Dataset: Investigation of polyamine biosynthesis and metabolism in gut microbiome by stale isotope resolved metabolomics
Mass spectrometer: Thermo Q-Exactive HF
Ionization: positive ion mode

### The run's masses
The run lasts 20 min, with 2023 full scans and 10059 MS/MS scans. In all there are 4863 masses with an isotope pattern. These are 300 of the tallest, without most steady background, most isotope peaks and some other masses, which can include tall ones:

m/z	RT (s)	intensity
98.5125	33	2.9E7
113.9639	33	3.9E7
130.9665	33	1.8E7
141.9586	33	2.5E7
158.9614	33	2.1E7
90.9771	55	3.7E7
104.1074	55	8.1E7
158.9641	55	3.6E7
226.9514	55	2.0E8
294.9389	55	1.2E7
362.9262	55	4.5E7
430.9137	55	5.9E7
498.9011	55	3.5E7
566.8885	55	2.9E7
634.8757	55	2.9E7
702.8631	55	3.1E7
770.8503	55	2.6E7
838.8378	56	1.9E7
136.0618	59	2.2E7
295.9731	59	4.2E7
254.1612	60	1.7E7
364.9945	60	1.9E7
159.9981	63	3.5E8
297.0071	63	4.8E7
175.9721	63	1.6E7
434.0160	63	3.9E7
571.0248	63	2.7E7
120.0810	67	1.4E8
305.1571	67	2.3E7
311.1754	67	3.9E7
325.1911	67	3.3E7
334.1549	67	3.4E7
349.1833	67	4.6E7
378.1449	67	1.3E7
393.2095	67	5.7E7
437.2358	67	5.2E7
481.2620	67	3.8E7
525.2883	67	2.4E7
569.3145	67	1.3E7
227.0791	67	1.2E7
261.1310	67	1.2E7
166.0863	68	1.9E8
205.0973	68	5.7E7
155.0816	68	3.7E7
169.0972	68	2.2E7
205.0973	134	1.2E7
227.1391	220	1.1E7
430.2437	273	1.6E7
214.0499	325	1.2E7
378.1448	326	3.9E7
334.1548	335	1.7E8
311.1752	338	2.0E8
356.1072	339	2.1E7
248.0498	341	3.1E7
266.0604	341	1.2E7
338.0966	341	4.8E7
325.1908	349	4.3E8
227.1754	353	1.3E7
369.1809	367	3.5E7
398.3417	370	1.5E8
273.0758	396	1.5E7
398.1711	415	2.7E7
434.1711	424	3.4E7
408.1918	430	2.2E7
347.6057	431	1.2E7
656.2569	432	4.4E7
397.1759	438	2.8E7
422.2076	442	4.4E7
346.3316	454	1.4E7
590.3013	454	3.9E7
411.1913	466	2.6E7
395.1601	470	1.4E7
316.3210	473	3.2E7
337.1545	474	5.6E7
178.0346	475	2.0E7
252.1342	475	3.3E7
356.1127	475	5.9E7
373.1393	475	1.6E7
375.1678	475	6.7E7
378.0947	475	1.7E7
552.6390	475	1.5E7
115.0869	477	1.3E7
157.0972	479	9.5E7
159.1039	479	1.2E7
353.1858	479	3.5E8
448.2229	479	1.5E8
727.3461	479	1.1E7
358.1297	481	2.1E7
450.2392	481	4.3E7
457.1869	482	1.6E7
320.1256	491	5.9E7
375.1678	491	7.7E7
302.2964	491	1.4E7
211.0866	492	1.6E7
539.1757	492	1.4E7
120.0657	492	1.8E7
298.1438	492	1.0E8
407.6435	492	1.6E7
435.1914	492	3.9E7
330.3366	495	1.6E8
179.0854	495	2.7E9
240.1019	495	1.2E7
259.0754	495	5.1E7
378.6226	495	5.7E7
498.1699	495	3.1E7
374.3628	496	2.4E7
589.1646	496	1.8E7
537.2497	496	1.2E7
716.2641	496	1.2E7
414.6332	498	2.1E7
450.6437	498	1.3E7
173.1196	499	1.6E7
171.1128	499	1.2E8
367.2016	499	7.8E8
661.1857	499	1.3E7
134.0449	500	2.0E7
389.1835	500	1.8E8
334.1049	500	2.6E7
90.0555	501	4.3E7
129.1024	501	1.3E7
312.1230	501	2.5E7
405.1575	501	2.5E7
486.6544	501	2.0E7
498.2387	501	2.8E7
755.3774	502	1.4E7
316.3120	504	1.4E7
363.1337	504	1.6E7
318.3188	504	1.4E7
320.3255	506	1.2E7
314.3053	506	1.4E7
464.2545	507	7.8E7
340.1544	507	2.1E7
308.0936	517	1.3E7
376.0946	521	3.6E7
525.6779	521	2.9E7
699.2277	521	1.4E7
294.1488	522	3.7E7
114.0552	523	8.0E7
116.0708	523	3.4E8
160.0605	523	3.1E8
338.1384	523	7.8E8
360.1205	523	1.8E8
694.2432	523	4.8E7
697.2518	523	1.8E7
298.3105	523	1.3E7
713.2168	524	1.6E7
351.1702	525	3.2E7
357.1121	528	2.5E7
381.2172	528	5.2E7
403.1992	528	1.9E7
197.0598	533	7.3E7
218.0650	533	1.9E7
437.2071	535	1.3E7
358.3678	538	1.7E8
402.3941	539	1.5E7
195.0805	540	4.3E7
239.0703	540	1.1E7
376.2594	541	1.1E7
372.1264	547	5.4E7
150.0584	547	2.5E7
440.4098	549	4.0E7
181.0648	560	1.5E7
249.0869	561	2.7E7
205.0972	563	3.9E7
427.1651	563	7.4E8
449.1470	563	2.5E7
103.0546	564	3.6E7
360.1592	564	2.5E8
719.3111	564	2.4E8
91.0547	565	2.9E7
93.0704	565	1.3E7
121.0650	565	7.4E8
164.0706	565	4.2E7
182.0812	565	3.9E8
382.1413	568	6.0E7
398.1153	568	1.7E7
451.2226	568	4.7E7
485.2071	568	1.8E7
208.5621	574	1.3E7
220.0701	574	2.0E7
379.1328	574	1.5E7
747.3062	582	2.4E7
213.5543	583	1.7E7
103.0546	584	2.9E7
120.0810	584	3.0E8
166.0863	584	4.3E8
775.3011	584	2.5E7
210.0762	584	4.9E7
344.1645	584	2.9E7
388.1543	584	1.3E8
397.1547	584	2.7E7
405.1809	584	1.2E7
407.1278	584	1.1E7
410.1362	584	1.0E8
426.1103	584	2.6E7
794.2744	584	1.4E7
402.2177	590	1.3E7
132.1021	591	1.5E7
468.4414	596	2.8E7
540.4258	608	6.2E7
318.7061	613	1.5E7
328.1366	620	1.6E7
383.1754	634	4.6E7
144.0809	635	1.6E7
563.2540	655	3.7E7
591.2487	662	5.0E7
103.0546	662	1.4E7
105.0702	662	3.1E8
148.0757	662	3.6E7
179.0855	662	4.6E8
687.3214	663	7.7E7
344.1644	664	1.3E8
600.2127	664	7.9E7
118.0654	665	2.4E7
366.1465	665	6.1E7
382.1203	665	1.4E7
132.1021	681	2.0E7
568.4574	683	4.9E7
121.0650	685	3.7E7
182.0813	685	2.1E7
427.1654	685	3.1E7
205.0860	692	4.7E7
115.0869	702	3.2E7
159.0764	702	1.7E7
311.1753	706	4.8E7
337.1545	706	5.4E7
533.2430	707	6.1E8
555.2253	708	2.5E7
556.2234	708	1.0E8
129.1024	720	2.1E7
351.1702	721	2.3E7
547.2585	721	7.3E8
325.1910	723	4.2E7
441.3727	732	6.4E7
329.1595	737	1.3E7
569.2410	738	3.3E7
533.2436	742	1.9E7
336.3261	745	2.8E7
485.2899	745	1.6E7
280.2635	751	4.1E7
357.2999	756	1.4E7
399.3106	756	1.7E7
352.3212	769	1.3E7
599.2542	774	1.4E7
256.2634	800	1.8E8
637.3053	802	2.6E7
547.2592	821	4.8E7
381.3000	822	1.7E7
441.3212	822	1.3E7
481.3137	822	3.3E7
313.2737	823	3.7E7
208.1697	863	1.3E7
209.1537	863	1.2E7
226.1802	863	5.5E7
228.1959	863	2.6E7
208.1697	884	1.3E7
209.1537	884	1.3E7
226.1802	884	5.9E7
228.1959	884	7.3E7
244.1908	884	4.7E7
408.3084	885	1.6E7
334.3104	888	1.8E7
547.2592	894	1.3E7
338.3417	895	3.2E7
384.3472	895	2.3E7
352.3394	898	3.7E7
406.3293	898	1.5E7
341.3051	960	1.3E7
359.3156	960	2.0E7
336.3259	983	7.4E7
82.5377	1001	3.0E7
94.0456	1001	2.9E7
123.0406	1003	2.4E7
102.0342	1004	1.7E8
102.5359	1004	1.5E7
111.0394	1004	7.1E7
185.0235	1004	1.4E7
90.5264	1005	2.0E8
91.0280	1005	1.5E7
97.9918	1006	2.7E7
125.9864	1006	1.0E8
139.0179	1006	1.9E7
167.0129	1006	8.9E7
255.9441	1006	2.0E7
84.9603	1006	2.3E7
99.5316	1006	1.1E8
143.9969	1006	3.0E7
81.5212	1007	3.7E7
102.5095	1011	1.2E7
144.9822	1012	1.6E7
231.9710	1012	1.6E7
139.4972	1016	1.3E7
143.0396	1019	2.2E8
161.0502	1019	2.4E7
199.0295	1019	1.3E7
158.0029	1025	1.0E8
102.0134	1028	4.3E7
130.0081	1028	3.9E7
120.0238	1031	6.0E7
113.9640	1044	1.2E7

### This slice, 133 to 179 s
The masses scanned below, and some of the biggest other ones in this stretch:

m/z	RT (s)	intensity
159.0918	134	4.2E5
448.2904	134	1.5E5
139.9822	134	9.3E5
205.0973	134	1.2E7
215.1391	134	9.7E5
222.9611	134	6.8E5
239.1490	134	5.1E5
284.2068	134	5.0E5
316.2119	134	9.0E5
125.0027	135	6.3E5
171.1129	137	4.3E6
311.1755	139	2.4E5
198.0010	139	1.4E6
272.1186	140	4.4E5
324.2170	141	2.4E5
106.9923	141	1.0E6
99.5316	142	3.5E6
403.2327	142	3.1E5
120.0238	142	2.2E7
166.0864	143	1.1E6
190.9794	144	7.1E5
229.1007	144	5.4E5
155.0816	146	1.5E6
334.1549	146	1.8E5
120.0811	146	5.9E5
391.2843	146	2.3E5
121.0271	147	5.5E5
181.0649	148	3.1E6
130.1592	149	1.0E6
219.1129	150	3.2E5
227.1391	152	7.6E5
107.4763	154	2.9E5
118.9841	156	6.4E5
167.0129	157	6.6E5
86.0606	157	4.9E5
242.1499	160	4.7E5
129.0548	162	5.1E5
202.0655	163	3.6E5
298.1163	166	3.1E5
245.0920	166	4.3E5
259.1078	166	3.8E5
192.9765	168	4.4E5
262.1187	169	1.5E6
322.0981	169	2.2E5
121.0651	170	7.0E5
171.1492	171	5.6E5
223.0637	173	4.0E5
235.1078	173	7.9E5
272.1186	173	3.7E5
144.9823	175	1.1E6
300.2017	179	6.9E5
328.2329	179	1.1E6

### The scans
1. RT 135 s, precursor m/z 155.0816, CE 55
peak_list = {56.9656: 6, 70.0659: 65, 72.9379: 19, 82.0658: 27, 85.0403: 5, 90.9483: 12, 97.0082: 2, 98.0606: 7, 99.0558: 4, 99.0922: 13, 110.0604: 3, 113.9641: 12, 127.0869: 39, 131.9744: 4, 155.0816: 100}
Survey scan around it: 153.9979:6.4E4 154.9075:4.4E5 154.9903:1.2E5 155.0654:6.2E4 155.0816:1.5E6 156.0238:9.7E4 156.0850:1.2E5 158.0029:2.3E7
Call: [M+H]+ of C7H10N2O2; probably Cyclo-prolylglycine, O=C1NCC(=O)N2CCCC12 or a near isomer. (p = 0.76).
Fragment ions:
  70.0659 C4H8N+
  82.0658 C5H8N+
  85.0403 C3H5N2O+
  98.0606 C5H8NO+
  99.0558 C4H7N2O+
  99.0922 C5H11N2+
  110.0604 C6H8NO+
  127.0869 C6H11N2O+
  155.0816 C7H11N2O2+ (precursor)

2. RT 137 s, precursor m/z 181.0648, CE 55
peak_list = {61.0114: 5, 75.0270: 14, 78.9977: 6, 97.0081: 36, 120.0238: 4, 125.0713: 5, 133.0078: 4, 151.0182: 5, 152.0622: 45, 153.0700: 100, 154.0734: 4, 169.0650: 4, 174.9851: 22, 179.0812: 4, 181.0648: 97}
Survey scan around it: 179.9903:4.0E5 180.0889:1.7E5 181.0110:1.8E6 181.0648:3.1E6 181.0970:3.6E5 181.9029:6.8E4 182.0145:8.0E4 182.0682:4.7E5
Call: The ion is C13H9O+. (p = 0.94).
Candidates for C13H8O [M+H]+, with the chance of each:
  Fluorenone, O=C1c2ccccc2-c2ccccc21 (34%)
  something else (66%)
Fragment ions:
  152.0622 C12H8+•
  153.0700 C12H9+
  181.0648 C13H9O+ (precursor)

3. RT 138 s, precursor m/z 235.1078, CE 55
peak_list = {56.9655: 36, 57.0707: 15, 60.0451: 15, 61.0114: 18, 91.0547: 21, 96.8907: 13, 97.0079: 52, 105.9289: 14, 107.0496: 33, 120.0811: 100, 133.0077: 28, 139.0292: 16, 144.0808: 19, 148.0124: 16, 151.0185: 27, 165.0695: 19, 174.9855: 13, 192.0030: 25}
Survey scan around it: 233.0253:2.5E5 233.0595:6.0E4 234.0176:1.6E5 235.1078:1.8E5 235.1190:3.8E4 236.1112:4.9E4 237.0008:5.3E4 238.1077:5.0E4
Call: Best ion formula, uncertain: C12H15N2O3+.

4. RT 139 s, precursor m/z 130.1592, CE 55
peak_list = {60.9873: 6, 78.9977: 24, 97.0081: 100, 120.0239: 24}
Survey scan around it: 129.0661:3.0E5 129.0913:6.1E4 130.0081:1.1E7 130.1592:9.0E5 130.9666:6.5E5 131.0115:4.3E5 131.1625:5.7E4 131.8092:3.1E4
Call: Best ion formula, uncertain: C8H20N+. Much of the strong signal is not assigned to this ion. The spectrum may be mixed.

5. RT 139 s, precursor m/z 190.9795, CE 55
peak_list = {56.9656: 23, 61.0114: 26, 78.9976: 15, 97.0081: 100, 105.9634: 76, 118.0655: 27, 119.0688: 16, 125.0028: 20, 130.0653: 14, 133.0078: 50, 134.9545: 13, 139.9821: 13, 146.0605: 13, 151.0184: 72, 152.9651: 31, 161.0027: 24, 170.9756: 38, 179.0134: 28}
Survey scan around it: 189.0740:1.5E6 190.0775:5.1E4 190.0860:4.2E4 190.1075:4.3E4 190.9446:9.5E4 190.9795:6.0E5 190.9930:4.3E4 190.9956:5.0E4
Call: Likely inorganic or metal-containing ion. A better scan would help confirm this. (p = 0.78)

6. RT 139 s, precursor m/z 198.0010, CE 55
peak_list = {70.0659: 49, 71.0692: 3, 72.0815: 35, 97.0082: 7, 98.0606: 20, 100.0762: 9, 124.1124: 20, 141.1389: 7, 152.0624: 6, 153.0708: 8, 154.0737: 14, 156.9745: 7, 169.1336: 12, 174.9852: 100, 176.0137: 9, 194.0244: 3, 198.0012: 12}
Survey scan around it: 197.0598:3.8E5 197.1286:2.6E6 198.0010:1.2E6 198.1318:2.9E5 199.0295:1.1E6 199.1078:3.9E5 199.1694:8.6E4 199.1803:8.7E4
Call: Not annotated.

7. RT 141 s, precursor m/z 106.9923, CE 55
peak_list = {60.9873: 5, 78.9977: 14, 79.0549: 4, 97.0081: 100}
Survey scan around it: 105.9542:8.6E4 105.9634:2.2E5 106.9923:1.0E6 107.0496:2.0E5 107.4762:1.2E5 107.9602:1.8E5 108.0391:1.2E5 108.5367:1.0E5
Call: Probably not a sample metabolite as such: aluminium adduct ion, AlCH4O4+. (p = 0.80)

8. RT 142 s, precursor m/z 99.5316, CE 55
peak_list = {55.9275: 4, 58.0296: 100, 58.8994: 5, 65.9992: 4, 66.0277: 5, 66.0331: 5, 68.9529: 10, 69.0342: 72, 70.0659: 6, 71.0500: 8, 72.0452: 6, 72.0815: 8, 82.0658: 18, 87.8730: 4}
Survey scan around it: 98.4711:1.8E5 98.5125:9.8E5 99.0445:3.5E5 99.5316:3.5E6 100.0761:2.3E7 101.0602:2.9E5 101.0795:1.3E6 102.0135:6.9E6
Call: Unassigned. The spectrum may be mixed.

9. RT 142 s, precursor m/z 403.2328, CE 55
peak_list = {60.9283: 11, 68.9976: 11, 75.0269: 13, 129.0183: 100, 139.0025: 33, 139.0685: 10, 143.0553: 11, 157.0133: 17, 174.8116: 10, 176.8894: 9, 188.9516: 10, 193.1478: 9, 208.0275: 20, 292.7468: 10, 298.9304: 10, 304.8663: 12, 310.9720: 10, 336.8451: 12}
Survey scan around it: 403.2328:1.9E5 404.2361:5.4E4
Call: Ion C20H35O8+, likely [M+H]+ of C20H34O8; structure open. (p = 0.86). Likely class: Carboxylic acids and derivatives.
Fragment ions:
  68.9976 C3HO2+
  129.0183 C5H5O4+
  157.0133 C6H5O5+

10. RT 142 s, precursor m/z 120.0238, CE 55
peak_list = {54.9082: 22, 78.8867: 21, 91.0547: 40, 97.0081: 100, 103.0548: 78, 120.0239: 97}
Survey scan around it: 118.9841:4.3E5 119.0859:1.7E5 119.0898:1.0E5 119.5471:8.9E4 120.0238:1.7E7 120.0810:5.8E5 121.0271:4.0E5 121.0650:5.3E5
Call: No confident match or formula.

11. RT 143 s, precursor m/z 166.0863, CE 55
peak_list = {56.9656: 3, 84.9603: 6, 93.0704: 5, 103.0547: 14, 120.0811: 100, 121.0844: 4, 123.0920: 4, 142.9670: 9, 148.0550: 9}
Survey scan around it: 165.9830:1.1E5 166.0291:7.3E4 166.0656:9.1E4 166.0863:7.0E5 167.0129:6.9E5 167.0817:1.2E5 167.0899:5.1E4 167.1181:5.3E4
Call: [M+H]+ of C9H11NO2, probably Phenylalanine, NC(Cc1ccccc1)C(=O)O. (p = 0.87). Likely class: Carboxylic acids and derivatives.
Candidates for C9H11NO2 [M+H]+, with the chance of each:
  Phenylalanine, NC(Cc1ccccc1)C(=O)O (87%)
  something else (13%)
Fragment ions:
  93.0704 C7H9+ (piece *Cc1ccccc1)
  103.0547 C8H7+
  120.0811 C8H10N+ phenylalanine immonium

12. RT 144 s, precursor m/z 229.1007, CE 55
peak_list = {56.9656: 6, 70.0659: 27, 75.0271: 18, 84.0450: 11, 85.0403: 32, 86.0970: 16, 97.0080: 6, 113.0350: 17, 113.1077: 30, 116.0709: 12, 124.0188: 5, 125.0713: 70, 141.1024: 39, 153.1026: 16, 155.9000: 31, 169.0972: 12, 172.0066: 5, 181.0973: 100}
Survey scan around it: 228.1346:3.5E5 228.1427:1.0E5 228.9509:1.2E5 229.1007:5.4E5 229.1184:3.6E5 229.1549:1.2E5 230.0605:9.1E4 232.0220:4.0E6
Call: Best ion formula, uncertain: C10H17N2O2S+. (p = 0.59) The spectrum may be mixed.
Candidates for C10H16N2O2S [M+H]+, with the chance of each:
  cyclo(methionylpropyl), CSCCC1NC(=O)C2CCCN2C1=O (22%)
  something else (78%)
Fragment ions:
  70.0659 C4H8N+
  75.0271 C3H7S+
  84.0450 C4H6NO+
  85.0403 C3H5N2O+
  86.0970 C5H12N+
  113.0350 C4H5N2O2+
  113.1077 C6H13N2+
  116.0709 C5H10NO2+
  125.0713 C6H9N2O+
  141.1024 C7H13N2O+
  153.1026 C8H13N2O+
  169.0972 C8H13N2O2+
  181.0973 C9H13N2O2+

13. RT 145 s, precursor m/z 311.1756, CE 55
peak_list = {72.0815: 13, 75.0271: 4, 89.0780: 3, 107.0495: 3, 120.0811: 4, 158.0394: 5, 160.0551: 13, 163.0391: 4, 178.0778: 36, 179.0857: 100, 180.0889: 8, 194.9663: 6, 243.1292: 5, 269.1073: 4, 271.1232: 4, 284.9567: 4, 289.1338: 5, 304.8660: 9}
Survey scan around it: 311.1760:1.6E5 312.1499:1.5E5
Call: [M+H]+ of C19H22N2O2; best candidate, uncertain: NCCCCNC(=O)OCC1c2ccccc2-c2ccccc21. (p = 0.59). Likely class: Fluorenes. A better scan would help confirm this.
Candidates for C19H22N2O2 [M+H]+, with the chance of each:
  NCCCCNC(=O)OCC1c2ccccc2-c2ccccc21 (59%)
  something else (41%)
Fragment ions:
  72.0815 C4H10N+
  178.0778 C14H10+•
  179.0857 C14H11+

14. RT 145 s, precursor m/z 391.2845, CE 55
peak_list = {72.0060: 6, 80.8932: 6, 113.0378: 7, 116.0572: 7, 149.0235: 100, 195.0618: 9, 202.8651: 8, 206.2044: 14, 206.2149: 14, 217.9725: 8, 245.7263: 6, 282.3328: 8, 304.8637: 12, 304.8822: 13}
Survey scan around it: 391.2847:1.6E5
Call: Ion C24H39O4+, likely [M+H]+ of C24H38O4; structure open. (p = 0.86). Likely class: Benzene and substituted derivatives.
Candidates for C24H38O4 [M+H]+, with the chance of each:
  Diisooctyl phthalate, CC(C)CCCCCOC(=O)c1ccccc1C(=O)OCCCCCC(C)C (5%)
  Di-n-2-propylpentylphthalate, CCCC(CCC)COC(=O)c1ccccc1C(=O)OCC(CCC)CCC (4%)
  Dioctyl Phthalate, CCCCCCCCOC(=O)c1ccccc1C(=O)OCCCCCCCC (4%)
  something else (87%)
Fragment ions:
  149.0235 C8H5O3+

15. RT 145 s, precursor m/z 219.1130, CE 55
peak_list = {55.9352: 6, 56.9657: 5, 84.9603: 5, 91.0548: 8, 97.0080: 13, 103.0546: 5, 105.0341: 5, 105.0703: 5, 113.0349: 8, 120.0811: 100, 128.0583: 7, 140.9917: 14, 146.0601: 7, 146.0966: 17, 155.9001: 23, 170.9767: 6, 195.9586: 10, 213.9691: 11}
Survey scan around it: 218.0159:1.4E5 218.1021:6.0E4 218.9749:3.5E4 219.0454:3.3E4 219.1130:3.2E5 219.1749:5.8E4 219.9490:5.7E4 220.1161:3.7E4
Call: Ion C12H15N2O2+, likely [M+H]+ of C12H14N2O2; structure open. (p = 0.82). Likely class: Carboxylic acids and derivatives.
Candidates for C12H14N2O2 [M+H]+, with the chance of each:
  Cyclo(L-Phe-Ala), CC1NC(=O)C(Cc2ccccc2)NC1=O (34%)
  something else (66%)
Fragment ions:
  91.0548 C7H7+
  103.0546 C8H7+
  105.0341 C7H5O+
  105.0703 C8H9+
  113.0349 C4H5N2O2+
  120.0811 C8H10N+
  146.0601 C9H8NO+
  146.0966 C10H12N+

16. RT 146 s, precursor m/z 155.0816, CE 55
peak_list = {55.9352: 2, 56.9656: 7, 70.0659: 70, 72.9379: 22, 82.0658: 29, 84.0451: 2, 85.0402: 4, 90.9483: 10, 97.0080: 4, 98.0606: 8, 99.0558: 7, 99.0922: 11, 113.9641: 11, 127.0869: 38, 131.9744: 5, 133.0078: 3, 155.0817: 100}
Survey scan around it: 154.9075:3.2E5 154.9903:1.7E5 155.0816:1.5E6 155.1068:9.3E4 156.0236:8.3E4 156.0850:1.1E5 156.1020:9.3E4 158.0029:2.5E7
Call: [M+H]+ of C7H10N2O2; probably Cyclo-prolylglycine, O=C1NCC(=O)N2CCCC12 or a near isomer. (p = 0.75).
Fragment ions:
  70.0659 C4H8N+
  82.0658 C5H8N+
  85.0402 C3H5N2O+
  98.0606 C5H8NO+
  99.0558 C4H7N2O+
  99.0922 C5H11N2+
  127.0869 C6H11N2O+
  155.0817 C7H11N2O2+ (precursor)

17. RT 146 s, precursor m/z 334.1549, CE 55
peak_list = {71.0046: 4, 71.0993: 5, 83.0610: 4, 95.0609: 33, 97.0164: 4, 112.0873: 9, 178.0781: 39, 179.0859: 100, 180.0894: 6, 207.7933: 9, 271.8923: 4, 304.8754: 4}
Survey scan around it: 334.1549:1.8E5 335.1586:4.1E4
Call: Ion C20H20N3O2+, likely [M+H]+ of C20H19N3O2; structure open. (p = 0.98). Likely class: Fluorenes.
Fragment ions:
  83.0610 C4H7N2+
  95.0609 C5H7N2+
  112.0873 C5H10N3+
  178.0781 C14H10+•
  179.0859 C14H11+

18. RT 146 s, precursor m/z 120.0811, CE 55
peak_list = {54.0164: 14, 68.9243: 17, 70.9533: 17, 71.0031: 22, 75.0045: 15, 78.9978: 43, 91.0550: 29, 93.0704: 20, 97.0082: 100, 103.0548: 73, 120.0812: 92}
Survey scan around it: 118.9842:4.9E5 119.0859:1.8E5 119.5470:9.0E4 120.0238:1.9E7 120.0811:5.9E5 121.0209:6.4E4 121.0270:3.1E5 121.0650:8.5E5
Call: The ion is C8H10N+. The spectrum may be mixed.

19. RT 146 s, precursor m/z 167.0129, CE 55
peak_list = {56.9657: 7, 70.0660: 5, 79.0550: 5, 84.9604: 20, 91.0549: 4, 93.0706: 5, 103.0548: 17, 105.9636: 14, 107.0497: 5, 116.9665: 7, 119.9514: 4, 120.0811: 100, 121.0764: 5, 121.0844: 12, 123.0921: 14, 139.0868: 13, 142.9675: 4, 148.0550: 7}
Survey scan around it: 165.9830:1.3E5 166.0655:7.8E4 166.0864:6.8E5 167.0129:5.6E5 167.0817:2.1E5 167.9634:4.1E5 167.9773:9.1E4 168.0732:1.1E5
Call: Unassigned.

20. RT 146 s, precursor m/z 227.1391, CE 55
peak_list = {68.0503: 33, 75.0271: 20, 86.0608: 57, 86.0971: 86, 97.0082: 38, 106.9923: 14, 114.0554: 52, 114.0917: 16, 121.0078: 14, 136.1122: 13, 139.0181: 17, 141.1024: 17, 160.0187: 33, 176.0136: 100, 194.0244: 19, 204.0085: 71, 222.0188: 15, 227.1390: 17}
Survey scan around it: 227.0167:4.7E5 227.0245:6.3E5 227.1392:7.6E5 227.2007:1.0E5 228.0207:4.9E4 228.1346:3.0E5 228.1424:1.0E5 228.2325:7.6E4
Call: Ion C11H19N2O3+, likely [M+H]+ of C11H18N2O3; structure open. Much of the strong signal is not assigned to this ion. The spectrum may be mixed.

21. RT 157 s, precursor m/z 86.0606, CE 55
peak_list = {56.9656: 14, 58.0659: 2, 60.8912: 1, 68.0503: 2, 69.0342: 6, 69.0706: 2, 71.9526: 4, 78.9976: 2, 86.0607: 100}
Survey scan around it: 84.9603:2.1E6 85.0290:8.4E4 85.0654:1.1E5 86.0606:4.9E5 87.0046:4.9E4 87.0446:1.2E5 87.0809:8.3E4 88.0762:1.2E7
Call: Ion C4H8NO+, likely [M+H]+ of C4H7NO; structure open.

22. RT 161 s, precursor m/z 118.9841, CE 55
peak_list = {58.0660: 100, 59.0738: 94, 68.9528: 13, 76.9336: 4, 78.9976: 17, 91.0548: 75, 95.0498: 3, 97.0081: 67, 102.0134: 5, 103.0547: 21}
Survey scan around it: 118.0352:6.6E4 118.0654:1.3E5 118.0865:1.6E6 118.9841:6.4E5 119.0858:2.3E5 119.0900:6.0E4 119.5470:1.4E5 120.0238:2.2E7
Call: Unknown.

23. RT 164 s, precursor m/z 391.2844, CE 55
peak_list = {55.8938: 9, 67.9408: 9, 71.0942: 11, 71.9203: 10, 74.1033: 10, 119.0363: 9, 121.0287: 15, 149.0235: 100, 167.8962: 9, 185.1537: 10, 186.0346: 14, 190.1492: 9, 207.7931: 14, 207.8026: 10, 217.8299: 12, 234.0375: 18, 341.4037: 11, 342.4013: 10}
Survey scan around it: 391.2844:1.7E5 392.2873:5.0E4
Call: Ion C24H39O4+, likely [M+H]+ of C24H38O4; structure open. (p = 0.87). Likely class: Benzene and substituted derivatives.
Candidates for C24H38O4 [M+H]+, with the chance of each:
  Di-n-2-propylpentylphthalate, CCCC(CCC)COC(=O)c1ccccc1C(=O)OCC(CCC)CCC (8%)
  Dioctyl Phthalate, CCCCCCCCOC(=O)c1ccccc1C(=O)OCCCCCCCC (7%)
  2-O-octan-3-yl 1-O-octyl benzene-1,2-dicarboxylate, CCCCCCCCOC(=O)c1ccccc1C(=O)OC(CC)CCCCC (5%)
  something else (80%)
Fragment ions:
  121.0287 C7H5O2+
  149.0235 C8H5O3+
  185.1537 C11H21O2+

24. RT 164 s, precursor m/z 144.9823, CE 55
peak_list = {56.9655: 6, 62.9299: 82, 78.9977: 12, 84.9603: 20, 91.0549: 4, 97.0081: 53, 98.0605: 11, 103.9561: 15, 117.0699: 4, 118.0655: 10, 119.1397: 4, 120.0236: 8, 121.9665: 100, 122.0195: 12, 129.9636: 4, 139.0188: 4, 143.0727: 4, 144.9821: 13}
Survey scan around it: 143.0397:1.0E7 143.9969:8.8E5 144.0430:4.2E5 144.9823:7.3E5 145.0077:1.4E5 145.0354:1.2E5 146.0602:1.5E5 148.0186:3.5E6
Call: Likely inorganic or metal-containing ion. (p = 0.80)

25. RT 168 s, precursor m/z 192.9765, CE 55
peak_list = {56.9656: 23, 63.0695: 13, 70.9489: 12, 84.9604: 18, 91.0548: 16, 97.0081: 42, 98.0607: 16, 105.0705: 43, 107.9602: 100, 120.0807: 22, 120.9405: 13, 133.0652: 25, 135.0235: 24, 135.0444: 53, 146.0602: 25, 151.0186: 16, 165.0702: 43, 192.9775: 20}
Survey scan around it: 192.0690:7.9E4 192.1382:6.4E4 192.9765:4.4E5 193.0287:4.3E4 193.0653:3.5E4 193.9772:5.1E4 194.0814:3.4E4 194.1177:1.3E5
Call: No confident match or formula.

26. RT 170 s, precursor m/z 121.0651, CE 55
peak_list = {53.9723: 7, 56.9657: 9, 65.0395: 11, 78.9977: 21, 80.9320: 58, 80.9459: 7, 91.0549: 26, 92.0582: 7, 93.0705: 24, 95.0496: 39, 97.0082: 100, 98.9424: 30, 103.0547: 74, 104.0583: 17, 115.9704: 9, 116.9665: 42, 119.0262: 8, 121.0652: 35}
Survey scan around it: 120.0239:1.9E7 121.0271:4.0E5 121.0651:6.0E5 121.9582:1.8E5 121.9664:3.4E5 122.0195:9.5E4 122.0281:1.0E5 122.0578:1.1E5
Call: The ion is C8H9O+.

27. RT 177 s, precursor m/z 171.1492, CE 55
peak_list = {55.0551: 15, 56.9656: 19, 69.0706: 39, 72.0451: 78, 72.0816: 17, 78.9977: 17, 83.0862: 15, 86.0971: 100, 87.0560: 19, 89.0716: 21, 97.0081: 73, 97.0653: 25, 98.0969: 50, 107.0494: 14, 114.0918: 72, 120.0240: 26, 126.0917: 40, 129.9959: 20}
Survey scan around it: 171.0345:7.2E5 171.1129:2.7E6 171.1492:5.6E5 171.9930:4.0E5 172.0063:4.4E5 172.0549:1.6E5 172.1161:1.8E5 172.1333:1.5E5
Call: Ion C9H19N2O+, likely [M+H]+ of C9H18N2O; structure open. (p = 0.78) The spectrum may be mixed.
Fragment ions:
  55.0551 C4H7+
  69.0706 C5H9+
  72.0451 C3H6NO+
  72.0816 C4H10N+
  83.0862 C6H11+
  86.0971 C5H12N+
  87.0560 C3H7N2O+
  89.0716 C3H9N2O+
  97.0653 C6H9O+
  98.0969 C6H12N+
  114.0918 C6H12NO+
  126.0917 C7H12NO+

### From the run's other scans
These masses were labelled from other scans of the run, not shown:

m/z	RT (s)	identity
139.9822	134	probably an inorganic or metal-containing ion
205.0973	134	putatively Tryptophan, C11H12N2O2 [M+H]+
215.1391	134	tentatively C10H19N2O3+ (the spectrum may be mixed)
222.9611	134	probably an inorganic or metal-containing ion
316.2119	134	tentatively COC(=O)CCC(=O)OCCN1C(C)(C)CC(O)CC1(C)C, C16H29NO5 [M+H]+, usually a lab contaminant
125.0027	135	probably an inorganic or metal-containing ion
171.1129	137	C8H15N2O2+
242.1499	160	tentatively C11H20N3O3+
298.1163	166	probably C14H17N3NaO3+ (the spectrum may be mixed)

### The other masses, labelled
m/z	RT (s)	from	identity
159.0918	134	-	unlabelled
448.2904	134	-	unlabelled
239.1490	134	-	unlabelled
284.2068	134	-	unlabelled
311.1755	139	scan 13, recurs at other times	tentatively NCCCCNC(=O)OCC1c2ccccc2-c2ccccc21, C19H22N2O2 [M+H]+ (perhaps background, or a peak's tail)
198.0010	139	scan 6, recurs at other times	unlabelled (perhaps background, or a peak's tail)
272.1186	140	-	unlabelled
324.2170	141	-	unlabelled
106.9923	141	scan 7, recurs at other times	probably an aluminium adduct ion (perhaps background, or a peak's tail)
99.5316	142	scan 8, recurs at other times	unlabelled (perhaps background, or a peak's tail)
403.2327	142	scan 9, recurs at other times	probably C20H34O8 [M+H]+ (perhaps background, or a peak's tail)
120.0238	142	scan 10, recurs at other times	unlabelled (perhaps background, or a peak's tail)
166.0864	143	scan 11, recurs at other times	likely Phenylalanine, C9H11NO2 [M+H]+ (perhaps background, or a peak's tail)
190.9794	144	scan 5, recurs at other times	probably an inorganic or metal-containing ion (perhaps background, or a peak's tail)
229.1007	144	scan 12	tentatively C10H17N2O2S+ (the spectrum may be mixed)
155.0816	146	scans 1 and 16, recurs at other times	likely Cyclo-prolylglycine or an isomer, C7H10N2O2 [M+H]+ (perhaps background, or a peak's tail)
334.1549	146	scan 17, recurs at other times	probably C20H19N3O2 [M+H]+ (perhaps background, or a peak's tail)
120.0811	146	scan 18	probably C8H10N+ (the spectrum may be mixed)
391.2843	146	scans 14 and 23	probably C24H38O4 [M+H]+
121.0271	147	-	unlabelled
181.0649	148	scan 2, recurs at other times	C13H9O+ (perhaps background, or a peak's tail)
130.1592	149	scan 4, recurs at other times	tentatively C8H20N+ (the spectrum may be mixed) (perhaps background, or a peak's tail)
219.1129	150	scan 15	probably C12H14N2O2 [M+H]+
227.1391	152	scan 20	probably C11H18N2O3 [M+H]+ (the spectrum may be mixed)
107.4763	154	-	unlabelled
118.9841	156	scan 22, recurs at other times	unlabelled (perhaps background, or a peak's tail)
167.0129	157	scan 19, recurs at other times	unlabelled (perhaps background, or a peak's tail)
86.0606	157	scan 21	probably C4H7NO [M+H]+
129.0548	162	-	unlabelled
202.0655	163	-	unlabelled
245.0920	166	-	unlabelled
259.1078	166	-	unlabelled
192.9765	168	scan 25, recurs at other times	unlabelled (perhaps background, or a peak's tail)
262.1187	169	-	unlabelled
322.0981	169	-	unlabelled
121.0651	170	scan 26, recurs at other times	probably C8H9O+ (perhaps background, or a peak's tail)
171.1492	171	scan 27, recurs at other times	probably C9H18N2O [M+H]+ (the spectrum may be mixed) (perhaps background, or a peak's tail)
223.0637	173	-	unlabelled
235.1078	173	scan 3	tentatively C12H15N2O3+
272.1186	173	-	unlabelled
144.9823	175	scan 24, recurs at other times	probably an inorganic or metal-containing ion (perhaps background, or a peak's tail)
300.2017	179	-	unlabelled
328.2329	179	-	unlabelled